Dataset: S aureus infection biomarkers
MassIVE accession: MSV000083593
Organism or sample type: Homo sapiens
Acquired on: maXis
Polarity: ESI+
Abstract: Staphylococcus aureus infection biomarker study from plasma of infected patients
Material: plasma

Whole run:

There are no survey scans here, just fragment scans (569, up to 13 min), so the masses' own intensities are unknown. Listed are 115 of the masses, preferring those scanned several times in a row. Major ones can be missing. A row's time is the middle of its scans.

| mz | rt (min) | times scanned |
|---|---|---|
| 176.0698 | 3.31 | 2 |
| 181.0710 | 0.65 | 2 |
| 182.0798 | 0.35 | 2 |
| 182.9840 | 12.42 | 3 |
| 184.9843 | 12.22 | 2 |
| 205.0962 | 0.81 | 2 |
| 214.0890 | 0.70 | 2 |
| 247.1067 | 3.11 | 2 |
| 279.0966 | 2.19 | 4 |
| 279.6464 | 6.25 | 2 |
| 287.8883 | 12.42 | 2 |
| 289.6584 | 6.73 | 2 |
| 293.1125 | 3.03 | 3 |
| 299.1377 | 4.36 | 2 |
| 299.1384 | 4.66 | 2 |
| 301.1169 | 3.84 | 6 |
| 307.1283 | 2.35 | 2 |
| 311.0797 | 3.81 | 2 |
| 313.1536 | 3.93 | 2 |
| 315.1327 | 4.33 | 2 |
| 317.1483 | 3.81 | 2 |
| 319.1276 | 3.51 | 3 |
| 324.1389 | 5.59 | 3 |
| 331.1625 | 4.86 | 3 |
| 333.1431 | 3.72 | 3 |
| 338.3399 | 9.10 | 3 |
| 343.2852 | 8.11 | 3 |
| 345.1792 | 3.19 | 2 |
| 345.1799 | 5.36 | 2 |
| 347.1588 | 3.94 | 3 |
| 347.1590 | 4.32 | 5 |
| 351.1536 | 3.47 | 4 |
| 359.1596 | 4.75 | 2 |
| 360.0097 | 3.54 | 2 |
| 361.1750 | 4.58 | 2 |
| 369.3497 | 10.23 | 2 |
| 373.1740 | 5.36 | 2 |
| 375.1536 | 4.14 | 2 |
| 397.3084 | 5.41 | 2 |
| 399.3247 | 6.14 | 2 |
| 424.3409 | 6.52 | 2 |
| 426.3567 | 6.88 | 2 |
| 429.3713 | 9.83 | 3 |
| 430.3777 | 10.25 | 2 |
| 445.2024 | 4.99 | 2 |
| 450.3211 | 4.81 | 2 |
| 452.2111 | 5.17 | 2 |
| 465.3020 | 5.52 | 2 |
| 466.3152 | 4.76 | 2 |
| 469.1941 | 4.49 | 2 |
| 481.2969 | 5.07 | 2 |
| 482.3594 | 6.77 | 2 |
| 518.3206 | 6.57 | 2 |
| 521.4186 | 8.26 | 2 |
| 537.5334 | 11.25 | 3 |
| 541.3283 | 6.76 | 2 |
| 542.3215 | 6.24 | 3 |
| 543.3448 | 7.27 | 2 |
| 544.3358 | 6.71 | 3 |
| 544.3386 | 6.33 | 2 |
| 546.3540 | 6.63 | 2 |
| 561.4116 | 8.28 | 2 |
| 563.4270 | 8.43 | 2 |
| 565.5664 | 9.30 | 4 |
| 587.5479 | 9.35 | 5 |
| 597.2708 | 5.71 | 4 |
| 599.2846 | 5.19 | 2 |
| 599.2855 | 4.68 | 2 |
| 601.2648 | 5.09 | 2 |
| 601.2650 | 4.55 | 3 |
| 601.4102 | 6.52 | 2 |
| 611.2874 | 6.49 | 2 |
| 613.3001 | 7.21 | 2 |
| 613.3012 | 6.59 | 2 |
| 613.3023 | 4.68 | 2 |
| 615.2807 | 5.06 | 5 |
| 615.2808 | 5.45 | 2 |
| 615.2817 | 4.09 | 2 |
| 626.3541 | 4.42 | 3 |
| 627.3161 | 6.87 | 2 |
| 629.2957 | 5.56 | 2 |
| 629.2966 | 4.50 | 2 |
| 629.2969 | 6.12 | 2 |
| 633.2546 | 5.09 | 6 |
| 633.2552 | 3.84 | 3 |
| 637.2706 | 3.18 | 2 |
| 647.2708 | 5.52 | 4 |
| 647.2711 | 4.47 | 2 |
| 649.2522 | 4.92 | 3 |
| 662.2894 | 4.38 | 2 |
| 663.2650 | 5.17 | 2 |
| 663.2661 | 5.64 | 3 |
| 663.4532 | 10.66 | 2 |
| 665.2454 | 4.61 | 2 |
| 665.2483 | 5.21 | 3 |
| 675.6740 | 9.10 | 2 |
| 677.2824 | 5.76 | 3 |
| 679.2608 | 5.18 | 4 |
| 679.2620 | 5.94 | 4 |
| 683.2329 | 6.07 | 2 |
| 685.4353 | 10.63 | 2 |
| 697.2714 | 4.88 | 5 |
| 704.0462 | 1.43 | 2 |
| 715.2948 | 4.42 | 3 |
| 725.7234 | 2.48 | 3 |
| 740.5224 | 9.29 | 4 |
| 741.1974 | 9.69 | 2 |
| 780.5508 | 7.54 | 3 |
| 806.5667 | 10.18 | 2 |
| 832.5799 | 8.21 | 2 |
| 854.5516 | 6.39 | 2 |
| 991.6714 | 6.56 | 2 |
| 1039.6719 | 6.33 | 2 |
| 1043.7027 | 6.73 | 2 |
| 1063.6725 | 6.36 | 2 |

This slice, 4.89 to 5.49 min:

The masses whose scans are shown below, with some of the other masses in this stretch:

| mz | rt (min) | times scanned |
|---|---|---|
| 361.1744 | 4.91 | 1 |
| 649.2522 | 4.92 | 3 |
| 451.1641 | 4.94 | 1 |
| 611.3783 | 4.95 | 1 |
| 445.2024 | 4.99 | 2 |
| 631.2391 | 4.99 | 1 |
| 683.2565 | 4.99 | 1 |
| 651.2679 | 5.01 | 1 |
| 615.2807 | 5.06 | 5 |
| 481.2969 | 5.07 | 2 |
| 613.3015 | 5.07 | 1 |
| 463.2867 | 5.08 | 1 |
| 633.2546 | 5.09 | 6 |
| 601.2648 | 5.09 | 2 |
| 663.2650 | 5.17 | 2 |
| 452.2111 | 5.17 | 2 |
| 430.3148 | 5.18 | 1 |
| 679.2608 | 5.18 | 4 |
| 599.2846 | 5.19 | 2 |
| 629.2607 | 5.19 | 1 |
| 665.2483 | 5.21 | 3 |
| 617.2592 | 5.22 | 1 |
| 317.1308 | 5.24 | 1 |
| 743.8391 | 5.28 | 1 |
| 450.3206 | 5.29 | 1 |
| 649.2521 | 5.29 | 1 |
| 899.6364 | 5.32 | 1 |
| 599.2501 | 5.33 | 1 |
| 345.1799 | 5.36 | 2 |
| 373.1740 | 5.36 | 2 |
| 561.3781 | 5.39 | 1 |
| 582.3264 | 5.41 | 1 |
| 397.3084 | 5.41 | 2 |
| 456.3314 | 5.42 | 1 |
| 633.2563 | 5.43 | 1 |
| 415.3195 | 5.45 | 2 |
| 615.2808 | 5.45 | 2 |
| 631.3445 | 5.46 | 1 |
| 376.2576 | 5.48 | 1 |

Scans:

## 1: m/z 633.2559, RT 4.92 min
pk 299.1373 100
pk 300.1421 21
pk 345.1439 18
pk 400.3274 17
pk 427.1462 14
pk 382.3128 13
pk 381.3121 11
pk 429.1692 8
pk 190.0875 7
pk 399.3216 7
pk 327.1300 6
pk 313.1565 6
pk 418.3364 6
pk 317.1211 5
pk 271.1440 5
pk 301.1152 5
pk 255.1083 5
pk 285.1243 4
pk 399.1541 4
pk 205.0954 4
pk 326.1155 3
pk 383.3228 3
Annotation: Best ion formula, uncertain: C33H37N4O9+. This spectrum alone may not be enough to confirm it.
Peak formulas, by exact mass:
- 429.1692 C27H25O5+
- 301.1152 C16H17N2O4+
- 299.1373 C17H19N2O3+
- 271.1440 C16H19N2O2+
- 255.1083 C10H15N4O4+

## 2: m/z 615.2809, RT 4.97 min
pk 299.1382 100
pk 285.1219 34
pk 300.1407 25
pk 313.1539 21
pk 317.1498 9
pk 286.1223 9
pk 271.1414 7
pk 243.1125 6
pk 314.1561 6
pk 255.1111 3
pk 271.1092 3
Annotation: Best ion formula, uncertain: C34H39N4O7+.
Peak formulas, by exact mass:
- 313.1539 C18H21N2O3+
- 299.1382 C17H19N2O3+
- 285.1219 C16H17N2O3+
- 271.1414 C16H19N2O2+
- 243.1125 C14H15N2O2+

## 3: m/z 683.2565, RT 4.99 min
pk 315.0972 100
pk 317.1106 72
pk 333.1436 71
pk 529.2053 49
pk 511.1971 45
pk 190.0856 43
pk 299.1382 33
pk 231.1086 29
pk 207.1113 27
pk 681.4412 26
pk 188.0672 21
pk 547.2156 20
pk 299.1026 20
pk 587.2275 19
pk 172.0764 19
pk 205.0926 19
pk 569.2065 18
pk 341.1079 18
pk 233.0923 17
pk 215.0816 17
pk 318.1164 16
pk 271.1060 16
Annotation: Best ion formula, uncertain: C33H39N4O12+.
Peak formulas, by exact mass:
- 587.2275 C28H35N4O10+
- 317.1106 C16H17N2O5+
- 299.1382 C17H19N2O3+
- 271.1060 C15H15N2O3+
- 233.0923 C12H13N2O3+
- 215.0816 C12H11N2O2+
- 207.1113 C11H15N2O2+
- 205.0926 C6H13N4O4+
- 190.0856 C11H12NO2+

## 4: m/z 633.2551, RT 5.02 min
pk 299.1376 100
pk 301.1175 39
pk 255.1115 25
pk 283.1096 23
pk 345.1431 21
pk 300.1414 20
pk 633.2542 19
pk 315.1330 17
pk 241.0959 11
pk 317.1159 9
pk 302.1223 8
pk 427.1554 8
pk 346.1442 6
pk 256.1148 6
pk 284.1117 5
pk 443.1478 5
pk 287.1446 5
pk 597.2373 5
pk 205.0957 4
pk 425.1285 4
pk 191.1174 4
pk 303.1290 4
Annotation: Best ion formula, uncertain: C33H37N4O9+. This spectrum alone may not be enough to confirm it.
Peak formulas, by exact mass:
- 633.2542 C33H37N4O9+ precursor
- 443.1478 C27H23O6+
- 345.1431 C18H21N2O5+
- 317.1159 C21H17O3+
- 315.1330 C17H19N2O4+
- 303.1290 C11H19N4O6+
- 301.1175 C16H17N2O4+
- 299.1376 C17H19N2O3+
- 287.1446 C9H23N2O8+
- 255.1115 C15H15N2O2+
- 241.0959 C14H13N2O2+
- 205.0957 C11H13N2O2+
- 191.1174 C11H15N2O+

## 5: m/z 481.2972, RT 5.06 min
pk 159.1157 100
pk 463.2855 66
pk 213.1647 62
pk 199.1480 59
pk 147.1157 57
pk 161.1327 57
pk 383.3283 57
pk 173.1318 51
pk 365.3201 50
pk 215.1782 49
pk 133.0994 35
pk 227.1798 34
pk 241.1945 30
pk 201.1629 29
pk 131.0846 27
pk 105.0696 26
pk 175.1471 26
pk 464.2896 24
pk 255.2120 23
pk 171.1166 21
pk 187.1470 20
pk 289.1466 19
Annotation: Neutral losses: H2O to 463.2855. Ranked ion formulas (unconfirmed): C27H45O5S+ 0.88. Assuming C27H45O5S+: fragment formulas: 463.2855 C27H43O4S+, 383.3283 C27H43O+, 365.3201 C24H45S+, 289.1466 C14H25O4S+, 255.2120 C16H31S+, 241.1945 C18H25+, 215.1782 C16H23+, 213.1647 C13H25S+, 201.1629 C15H21+, 199.1480 C15H19+, 187.1470 C14H19+, 175.1471 C13H19+, 173.1318 C13H17+, 171.1166 C13H15+, 161.1327 C12H17+, 159.1157 C12H15+, 147.1157 C11H15+, 133.0994 C10H13+, 131.0846 C10H11+, 105.0696 C8H9+. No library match. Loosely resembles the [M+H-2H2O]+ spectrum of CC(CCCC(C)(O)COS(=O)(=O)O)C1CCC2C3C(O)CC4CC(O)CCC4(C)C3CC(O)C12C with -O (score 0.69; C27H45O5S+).

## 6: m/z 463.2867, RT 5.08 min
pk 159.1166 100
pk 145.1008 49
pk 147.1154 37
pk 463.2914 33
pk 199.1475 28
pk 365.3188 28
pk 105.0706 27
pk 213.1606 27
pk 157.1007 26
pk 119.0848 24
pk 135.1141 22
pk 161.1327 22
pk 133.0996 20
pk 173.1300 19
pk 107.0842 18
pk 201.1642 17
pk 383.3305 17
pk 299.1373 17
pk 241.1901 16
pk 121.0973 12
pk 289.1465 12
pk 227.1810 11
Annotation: Neutral losses: SO3 to 383.3305. Low-mass fragments fit 159.1166 C12H15+, 157.1007 C12H13+, 145.1008 C11H13+, 119.0848 C9H11+. No confident formula. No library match.

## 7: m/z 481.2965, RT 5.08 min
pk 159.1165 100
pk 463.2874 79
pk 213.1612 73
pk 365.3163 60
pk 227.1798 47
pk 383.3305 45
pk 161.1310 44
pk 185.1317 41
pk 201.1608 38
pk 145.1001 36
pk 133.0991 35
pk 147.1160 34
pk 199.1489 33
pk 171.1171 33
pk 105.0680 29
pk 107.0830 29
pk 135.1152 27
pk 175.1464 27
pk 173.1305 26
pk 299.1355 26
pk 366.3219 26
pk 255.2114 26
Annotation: Best ion formula, uncertain: C27H45O5S+. This spectrum alone may not be enough to confirm it.
Peak formulas, by exact mass:
- 463.2874 C27H43O4S+
- 383.3305 C27H43O+
- 213.1612 C16H21+
- 201.1608 C15H21+
- 199.1489 C12H23S+
- 185.1317 C14H17+
- 175.1464 C13H19+
- 173.1305 C13H17+
- 171.1171 C13H15+
- 161.1310 C12H17+
- 159.1165 C12H15+
- 147.1160 C11H15+
- 145.1001 C11H13+
- 135.1152 C10H15+
- 133.0991 C10H13+
- 105.0680 C8H9+

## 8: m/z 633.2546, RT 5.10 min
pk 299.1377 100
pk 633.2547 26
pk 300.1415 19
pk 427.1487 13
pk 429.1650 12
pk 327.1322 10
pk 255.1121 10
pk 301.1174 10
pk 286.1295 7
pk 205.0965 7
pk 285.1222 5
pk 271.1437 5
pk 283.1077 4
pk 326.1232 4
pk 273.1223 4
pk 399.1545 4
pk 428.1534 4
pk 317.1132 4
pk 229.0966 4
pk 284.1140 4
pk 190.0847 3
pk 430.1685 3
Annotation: Best ion formula, uncertain: C33H37N4O9+.
Peak formulas, by exact mass:
- 633.2547 C33H37N4O9+ precursor
- 327.1322 C18H19N2O4+
- 326.1232 C15H20NO7+
- 301.1174 C16H17N2O4+
- 299.1377 C17H19N2O3+
- 285.1222 C16H17N2O3+
- 273.1223 C15H17N2O3+
- 271.1437 C16H19N2O2+
- 255.1121 C15H15N2O2+
- 205.0965 C11H13N2O2+

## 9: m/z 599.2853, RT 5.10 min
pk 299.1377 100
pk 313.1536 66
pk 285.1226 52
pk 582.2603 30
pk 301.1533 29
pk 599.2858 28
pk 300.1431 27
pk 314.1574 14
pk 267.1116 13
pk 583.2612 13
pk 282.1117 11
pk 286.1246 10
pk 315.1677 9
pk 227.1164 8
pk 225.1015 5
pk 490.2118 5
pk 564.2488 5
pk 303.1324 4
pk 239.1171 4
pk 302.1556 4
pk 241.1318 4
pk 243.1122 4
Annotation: Tentatively C=CC1=C(C)C(=Cc2[nH]c(Cc3[nH]c(C=C4NC(=O)C(C)=C4C=C)c(C)c3CCC(=O)O)c(CCC(=O)OC)c2C)NC1=O or a related isomer (C34H38N4O6, [M+H]+). Likely class: Tetrapyrroles and derivatives.
Peak formulas, by exact mass:
- 599.2858 C34H39N4O6+ precursor
- 582.2603 C34H36N3O6+
- 564.2488 C34H34N3O5+
- 490.2118 C31H28N3O3+
- 315.1677 C18H23N2O3+
- 313.1536 C18H21N2O3+
- 303.1324 C16H19N2O4+
- 301.1533 C17H21N2O3+
- 299.1377 C17H19N2O3+
- 285.1226 C16H17N2O3+
- 282.1117 C17H16NO3+
- 267.1116 C16H15N2O2+
- 239.1171 C15H15N2O+
- 227.1164 C14H15N2O+
- 225.1015 C14H13N2O+
Possible structures for C34H38N4O6 [M+H]+ (probability):
- C=CC1=C(C)C(=Cc2[nH]c(Cc3[nH]c(C=C4NC(=O)C(C)=C4C=C)c(C)c3CCC(=O)O)c(CCC(=O)OC)c2C)NC1=O (0.10)
- C=CC1=C(C)C(=O)NC1=Cc1[nH]c(Cc2[nH]c(C=C3NC(=O)C(C)=C3C=C)c(C)c2CCC(=O)OC)c(CCC(=O)O)c1C (0.04)
- something else (0.86)

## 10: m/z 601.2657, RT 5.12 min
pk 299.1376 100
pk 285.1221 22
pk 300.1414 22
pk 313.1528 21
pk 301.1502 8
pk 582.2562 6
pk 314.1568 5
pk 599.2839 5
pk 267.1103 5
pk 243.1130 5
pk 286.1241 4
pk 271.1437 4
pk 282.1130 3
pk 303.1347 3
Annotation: C33H37N4O7+; most likely C33H36N4O7 as [M+H]+. No structure assigned. Likely class: Tetrapyrroles and derivatives.
Peak formulas, by exact mass:
- 313.1528 C18H21N2O3+
- 299.1376 C17H19N2O3+
- 285.1221 C16H17N2O3+
- 267.1103 C16H15N2O2+
- 243.1130 C14H15N2O2+

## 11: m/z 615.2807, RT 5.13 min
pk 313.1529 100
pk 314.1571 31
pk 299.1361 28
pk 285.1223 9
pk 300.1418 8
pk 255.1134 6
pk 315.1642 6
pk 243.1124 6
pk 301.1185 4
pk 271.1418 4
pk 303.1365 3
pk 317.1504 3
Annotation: Best ion formula, uncertain: C34H39N4O7+.
Peak formulas, by exact mass:
- 315.1642 C13H23N4O5+
- 313.1529 C18H21N2O3+
- 299.1361 C17H19N2O3+
- 285.1223 C16H17N2O3+
- 243.1124 C14H15N2O2+

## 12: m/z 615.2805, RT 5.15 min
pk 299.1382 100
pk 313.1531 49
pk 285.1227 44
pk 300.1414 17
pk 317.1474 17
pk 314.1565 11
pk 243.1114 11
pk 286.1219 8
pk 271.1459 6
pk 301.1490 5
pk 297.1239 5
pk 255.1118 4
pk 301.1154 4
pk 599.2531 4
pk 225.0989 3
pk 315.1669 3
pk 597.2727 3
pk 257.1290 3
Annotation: Best ion formula, uncertain: C34H39N4O7+.
Peak formulas, by exact mass:
- 317.1474 C17H21N2O4+
- 313.1531 C18H21N2O3+
- 301.1490 C12H21N4O5+
- 299.1382 C17H19N2O3+
- 286.1219 C20H16NO+
- 285.1227 C16H17N2O3+
- 271.1459 C21H19+
- 255.1118 C15H15N2O2+
- 243.1114 C14H15N2O2+

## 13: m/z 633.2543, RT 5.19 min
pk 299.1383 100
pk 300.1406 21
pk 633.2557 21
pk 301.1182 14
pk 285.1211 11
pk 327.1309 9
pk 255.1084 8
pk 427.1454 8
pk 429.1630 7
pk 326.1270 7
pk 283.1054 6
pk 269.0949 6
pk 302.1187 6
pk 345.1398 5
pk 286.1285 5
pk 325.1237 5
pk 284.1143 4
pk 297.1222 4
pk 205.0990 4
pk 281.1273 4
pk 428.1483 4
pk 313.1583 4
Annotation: Best ion formula, uncertain: C33H37N4O9+. This spectrum alone may not be enough to confirm it.
Peak formulas, by exact mass:
- 633.2557 C33H37N4O9+ precursor
- 429.1630 C22H25N2O7+
- 327.1309 C18H19N2O4+
- 326.1270 C21H16N3O+
- 299.1383 C17H19N2O3+
- 297.1222 C17H17N2O3+
- 286.1285 C13H20NO6+
- 285.1211 C16H17N2O3+
- 283.1054 C16H15N2O3+
- 255.1084 C10H15N4O4+
- 205.0990 C16H13+

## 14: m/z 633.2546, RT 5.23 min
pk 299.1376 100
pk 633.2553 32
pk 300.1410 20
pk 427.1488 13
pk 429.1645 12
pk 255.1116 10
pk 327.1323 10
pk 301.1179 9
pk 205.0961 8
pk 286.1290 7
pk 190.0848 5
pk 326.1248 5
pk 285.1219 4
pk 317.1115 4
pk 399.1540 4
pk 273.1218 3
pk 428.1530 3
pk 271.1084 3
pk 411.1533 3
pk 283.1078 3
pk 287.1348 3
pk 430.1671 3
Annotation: Best ion formula, uncertain: C33H37N4O9+.
Peak formulas, by exact mass:
- 633.2553 C33H37N4O9+ precursor
- 327.1323 C18H19N2O4+
- 326.1248 C21H16N3O+
- 317.1115 C16H17N2O5+
- 299.1376 C17H19N2O3+
- 285.1219 C16H17N2O3+
- 255.1116 C15H15N2O2+
- 205.0961 C11H13N2O2+
- 190.0848 C11H12NO2+

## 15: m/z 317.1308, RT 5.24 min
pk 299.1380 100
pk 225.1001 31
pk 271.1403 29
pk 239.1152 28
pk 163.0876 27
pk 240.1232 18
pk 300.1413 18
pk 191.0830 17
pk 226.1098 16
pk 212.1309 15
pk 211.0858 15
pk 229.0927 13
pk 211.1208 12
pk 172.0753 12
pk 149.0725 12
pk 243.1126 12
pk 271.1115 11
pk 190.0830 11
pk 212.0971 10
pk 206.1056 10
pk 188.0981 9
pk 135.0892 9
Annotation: No confident formula. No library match.

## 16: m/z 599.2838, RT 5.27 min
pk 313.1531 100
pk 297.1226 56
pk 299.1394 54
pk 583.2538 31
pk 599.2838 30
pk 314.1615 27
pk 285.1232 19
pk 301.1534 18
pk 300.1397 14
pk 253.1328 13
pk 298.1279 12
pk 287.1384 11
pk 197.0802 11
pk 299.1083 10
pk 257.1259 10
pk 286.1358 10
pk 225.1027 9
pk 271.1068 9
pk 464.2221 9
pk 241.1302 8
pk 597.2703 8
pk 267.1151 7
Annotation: C34H39N4O6+; most likely C34H38N4O6 as [M+H]+. No structure assigned. Likely class: Tetrapyrroles and derivatives.
Peak formulas, by exact mass:
- 599.2838 C34H39N4O6+ precursor
- 583.2538 C33H35N4O6+
- 464.2221 C31H30NO3+
- 314.1615 C21H20N3+
- 313.1531 C18H21N2O3+
- 301.1534 C17H21N2O3+
- 297.1226 C17H17N2O3+
- 287.1384 C16H19N2O3+
- 286.1358 C12H20N3O5+
- 271.1068 C15H15N2O3+
- 267.1151 C21H15+
- 257.1259 C15H17N2O2+
- 253.1328 C16H17N2O+
- 241.1302 C15H17N2O+
- 225.1027 C14H13N2O+
Possible structures for C34H38N4O6 [M+H]+ (probability):
- C=CC1=C(C)C(=O)NC1=CC1=NC(C(C)c2[nH]c(C=C3NC(=O)C(C)=C3C=C)c(C)c2CCC(=O)O)C(CCC(=O)O)=C1C (0.18)
- C=CCC1=C(C)C(C=c2[nH]c(=Cc3[nH]c(C=C4NC(=O)C(C)C4=CC)c(C)c3CCC(=O)O)c(CCC(=O)O)c2C)=NC1=O (0.08)
- C=CC1=C(C)C(=Cc2[nH]c(Cc3[nH]c(C=C4NC(=O)C(C)=C4C=C)c(C)c3CCC(=O)O)c(CCC(=O)OC)c2C)NC1=O (0.07)
- CC=C1C(C=c2[nH]c(=Cc3[nH]c4c(c3CCC(=O)O)CCN3C(=O)C(CC)=C(C)C3=C4)c(CCC(=O)O)c2C)=NC(=O)C1C (0.06)
- C=CC1=C(C)C(=O)NC1=Cc1[nH]c(Cc2[nH]c(C=C3NC(=O)C(C)=C3C=C)c(C)c2CCC(=O)OC)c(CCC(=O)O)c1C (0.06)
- something else (0.55)

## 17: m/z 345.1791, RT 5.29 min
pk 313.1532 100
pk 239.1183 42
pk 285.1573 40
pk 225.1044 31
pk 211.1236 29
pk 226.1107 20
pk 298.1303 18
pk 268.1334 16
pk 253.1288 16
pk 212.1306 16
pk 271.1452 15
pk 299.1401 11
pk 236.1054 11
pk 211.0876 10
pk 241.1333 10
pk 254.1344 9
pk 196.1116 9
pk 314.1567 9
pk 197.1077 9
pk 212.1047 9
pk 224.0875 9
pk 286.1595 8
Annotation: C19H25N2O4+; most likely C19H24N2O4 as [M+H]+. No structure assigned.
Peak formulas, by exact mass:
- 313.1532 C18H21N2O3+
- 285.1573 C17H21N2O2+
- 268.1334 C17H18NO2+
- 241.1333 C15H17N2O+
- 239.1183 C15H15N2O+
- 236.1054 C16H14NO+
- 212.1047 C14H14NO+
- 197.1077 C13H13N2+
- 196.1116 C14H14N+
Possible structures for C19H24N2O4 [M+H]+ (probability):
- COCCN1C(=O)C(=Cc2ccc(N(C)C)cc2)C(C(=O)OC)=C1C (0.23)
- something else (0.77)

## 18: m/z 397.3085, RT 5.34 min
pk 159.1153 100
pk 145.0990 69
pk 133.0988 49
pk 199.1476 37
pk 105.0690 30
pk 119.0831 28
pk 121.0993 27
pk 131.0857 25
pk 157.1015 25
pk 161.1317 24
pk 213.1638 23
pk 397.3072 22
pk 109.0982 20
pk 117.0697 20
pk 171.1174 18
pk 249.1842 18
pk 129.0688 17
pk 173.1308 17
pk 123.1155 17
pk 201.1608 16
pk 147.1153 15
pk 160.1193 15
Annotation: C27H41O2+; most likely C27H44O4 as [M+H-2H2O]+. No structure assigned. Likely class: Steroids and steroid derivatives.
Peak formulas, by exact mass:
- 397.3072 C27H41O2+ precursor
- 249.1842 C16H25O2+
- 213.1638 C16H21+
- 201.1608 C15H21+
- 199.1476 C15H19+
- 173.1308 C13H17+
- 161.1317 C12H17+
- 159.1153 C12H15+
- 157.1015 C12H13+
- 147.1153 C11H15+
- 145.0990 C11H13+
- 131.0857 C10H11+
- 129.0688 C10H9+
- 123.1155 C9H15+
- 121.0993 C9H13+
- 117.0697 C9H9+
- 105.0690 C8H9+

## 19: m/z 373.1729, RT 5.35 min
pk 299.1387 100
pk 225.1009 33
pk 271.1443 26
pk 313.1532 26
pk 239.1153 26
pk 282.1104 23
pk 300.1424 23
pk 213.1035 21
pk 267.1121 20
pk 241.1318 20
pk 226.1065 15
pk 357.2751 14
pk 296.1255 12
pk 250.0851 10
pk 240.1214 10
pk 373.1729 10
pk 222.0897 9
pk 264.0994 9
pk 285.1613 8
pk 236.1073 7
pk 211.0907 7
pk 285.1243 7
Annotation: C20H25N2O5+; most likely C20H24N2O5 as [M+H]+. No structure assigned.
Peak formulas, by exact mass:
- 373.1729 C20H25N2O5+ precursor
- 313.1532 C18H21N2O3+
- 299.1387 C17H19N2O3+
- 296.1255 C18H18NO3+
- 282.1104 C17H16NO3+
- 271.1443 C16H19N2O2+
- 267.1121 C16H15N2O2+
- 264.0994 C17H14NO2+
- 241.1318 C15H17N2O+
- 239.1153 C15H15N2O+
- 236.1073 C16H14NO+
- 225.1009 C14H13N2O+
- 222.0897 C15H12NO+

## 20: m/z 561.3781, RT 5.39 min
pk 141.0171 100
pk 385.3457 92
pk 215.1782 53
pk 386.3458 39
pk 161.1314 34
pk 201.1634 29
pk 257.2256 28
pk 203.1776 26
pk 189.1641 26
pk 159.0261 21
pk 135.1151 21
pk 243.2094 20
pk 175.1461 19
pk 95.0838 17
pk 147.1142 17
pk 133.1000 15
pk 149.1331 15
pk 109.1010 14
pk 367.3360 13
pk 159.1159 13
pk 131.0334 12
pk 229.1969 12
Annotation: Best ion formula, uncertain: C33H53O7+.
Peak formulas, by exact mass:
- 385.3457 C27H45O+
- 367.3360 C27H43+
- 257.2256 C19H29+
- 243.2094 C18H27+
- 215.1782 C16H23+
- 203.1776 C15H23+
- 201.1634 C15H21+
- 189.1641 C14H21+
- 175.1461 C13H19+
- 161.1314 C12H17+
- 159.1159 C12H15+
- 141.0171 C6H5O4+
- 135.1151 C10H15+
- 133.1000 C10H13+
- 131.0334 C5H7O4+
- 109.1010 C8H13+
- 95.0838 C7H11+

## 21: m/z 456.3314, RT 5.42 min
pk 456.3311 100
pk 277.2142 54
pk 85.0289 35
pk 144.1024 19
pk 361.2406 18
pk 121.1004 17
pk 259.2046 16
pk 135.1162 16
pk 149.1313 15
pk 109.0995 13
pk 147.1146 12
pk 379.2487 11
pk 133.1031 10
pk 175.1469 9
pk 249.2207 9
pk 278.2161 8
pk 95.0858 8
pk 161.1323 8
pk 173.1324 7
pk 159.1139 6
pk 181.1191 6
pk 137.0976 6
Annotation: acylcarnitine; CAR 18:2;O2; C25H45NO6; [M+H]+.
Peak formulas, by exact mass:
- 456.3311 C25H46NO6+ precursor
- 379.2487 C22H35O5+
- 277.2142 C18H29O2+
- 249.2207 C17H29O+
- 175.1469 C13H19+
- 173.1324 C13H17+
- 161.1323 C12H17+
- 149.1313 C11H17+
- 147.1146 C11H15+
- 144.1024 C7H14NO2+
- 135.1162 C10H15+
- 121.1004 C9H13+
- 109.0995 C8H13+
- 95.0858 C7H11+
- 85.0289 C4H5O2+

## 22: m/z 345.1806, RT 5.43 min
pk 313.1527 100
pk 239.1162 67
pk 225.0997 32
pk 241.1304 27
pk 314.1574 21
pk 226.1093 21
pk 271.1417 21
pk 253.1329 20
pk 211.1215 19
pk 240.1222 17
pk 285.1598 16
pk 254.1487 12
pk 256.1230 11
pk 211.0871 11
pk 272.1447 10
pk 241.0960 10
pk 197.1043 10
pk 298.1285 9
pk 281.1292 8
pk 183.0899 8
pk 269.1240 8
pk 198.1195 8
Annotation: The ion is C19H25N2O4+.
Peak formulas, by exact mass:
- 313.1527 C18H21N2O3+
- 285.1598 C17H21N2O2+
- 281.1292 C17H17N2O2+
- 271.1417 C16H19N2O2+
- 253.1329 C16H17N2O+
- 241.1304 C15H17N2O+
- 241.0960 C14H13N2O2+
- 239.1162 C15H15N2O+
- 225.0997 C14H13N2O+
- 211.1215 C14H15N2+
- 211.0871 C13H11N2O+
- 183.0899 C12H11N2+

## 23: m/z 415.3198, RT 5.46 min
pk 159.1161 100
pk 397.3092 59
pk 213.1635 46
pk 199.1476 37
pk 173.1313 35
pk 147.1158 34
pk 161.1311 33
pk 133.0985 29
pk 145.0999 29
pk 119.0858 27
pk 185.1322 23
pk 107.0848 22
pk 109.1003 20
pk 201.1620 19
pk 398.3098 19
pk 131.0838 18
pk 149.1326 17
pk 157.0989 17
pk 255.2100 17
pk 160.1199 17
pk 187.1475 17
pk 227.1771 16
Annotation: Comes out with scan 18, and together they fit one molecule, C27H44O4, as [M+H-2H2O]+ there and [M+H-H2O]+ here. The ion is then C27H43O3+.
Peak formulas, by exact mass:
- 397.3092 C27H41O2+
- 255.2100 C19H27+
- 227.1771 C17H23+
- 213.1635 C16H21+
- 201.1620 C15H21+
- 199.1476 C15H19+
- 187.1475 C14H19+
- 185.1322 C14H17+
- 173.1313 C13H17+
- 161.1311 C12H17+
- 159.1161 C12H15+
- 157.0989 C12H13+
- 149.1326 C11H17+
- 147.1158 C11H15+
- 145.0999 C11H13+
- 131.0838 C10H11+
- 119.0858 C9H11+
- 109.1003 C8H13+
- 107.0848 C8H11+

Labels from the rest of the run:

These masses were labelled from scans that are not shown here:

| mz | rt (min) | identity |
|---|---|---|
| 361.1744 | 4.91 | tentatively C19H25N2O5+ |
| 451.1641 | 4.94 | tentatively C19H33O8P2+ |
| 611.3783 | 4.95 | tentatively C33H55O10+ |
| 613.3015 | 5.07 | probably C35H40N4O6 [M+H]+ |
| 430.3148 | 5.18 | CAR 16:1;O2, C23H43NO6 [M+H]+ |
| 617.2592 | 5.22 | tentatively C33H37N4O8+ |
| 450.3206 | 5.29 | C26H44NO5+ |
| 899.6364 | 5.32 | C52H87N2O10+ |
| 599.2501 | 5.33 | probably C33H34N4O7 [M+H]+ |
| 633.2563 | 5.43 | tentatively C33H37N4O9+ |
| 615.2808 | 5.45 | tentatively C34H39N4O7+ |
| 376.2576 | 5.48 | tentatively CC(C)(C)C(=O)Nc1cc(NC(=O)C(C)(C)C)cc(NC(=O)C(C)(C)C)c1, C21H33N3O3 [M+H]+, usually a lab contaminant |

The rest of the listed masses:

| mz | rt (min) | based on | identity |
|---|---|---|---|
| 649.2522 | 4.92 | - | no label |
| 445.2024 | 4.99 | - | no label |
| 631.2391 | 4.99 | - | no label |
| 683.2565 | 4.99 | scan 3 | tentatively C33H39N4O12+ |
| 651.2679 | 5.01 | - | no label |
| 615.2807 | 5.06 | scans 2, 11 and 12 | tentatively C34H39N4O7+ |
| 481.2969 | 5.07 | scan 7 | tentatively C27H45O5S+ |
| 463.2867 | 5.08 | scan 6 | no label |
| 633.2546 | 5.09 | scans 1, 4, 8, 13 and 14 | tentatively C33H37N4O9+ |
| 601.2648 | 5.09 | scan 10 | probably C33H36N4O7 [M+H]+ |
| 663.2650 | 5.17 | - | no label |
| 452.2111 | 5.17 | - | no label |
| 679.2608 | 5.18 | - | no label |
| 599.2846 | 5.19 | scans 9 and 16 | tentatively C=CC1=C(C)C(=Cc2[nH]c(Cc3[nH]c(C=C4NC(=O)C(C)=C4C=C)c(C)c3CCC(=O)O)c(CCC(=O)OC)c2C)NC1=O or an isomer, C34H38N4O6 [M+H]+ |
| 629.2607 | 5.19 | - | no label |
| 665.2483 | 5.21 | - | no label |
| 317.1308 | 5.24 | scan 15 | no label |
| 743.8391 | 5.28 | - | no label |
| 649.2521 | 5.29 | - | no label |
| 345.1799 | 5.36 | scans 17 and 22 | probably C19H24N2O4 [M+H]+ |
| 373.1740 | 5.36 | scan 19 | probably C20H24N2O5 [M+H]+ |
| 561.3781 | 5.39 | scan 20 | tentatively C33H53O7+ |
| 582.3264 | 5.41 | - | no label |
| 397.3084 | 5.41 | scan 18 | probably C27H44O4 [M+H-2H2O]+ |
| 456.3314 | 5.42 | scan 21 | CAR 18:2;O2, C25H45NO6 [M+H]+ |
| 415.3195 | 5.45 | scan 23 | C27H43O3+ |
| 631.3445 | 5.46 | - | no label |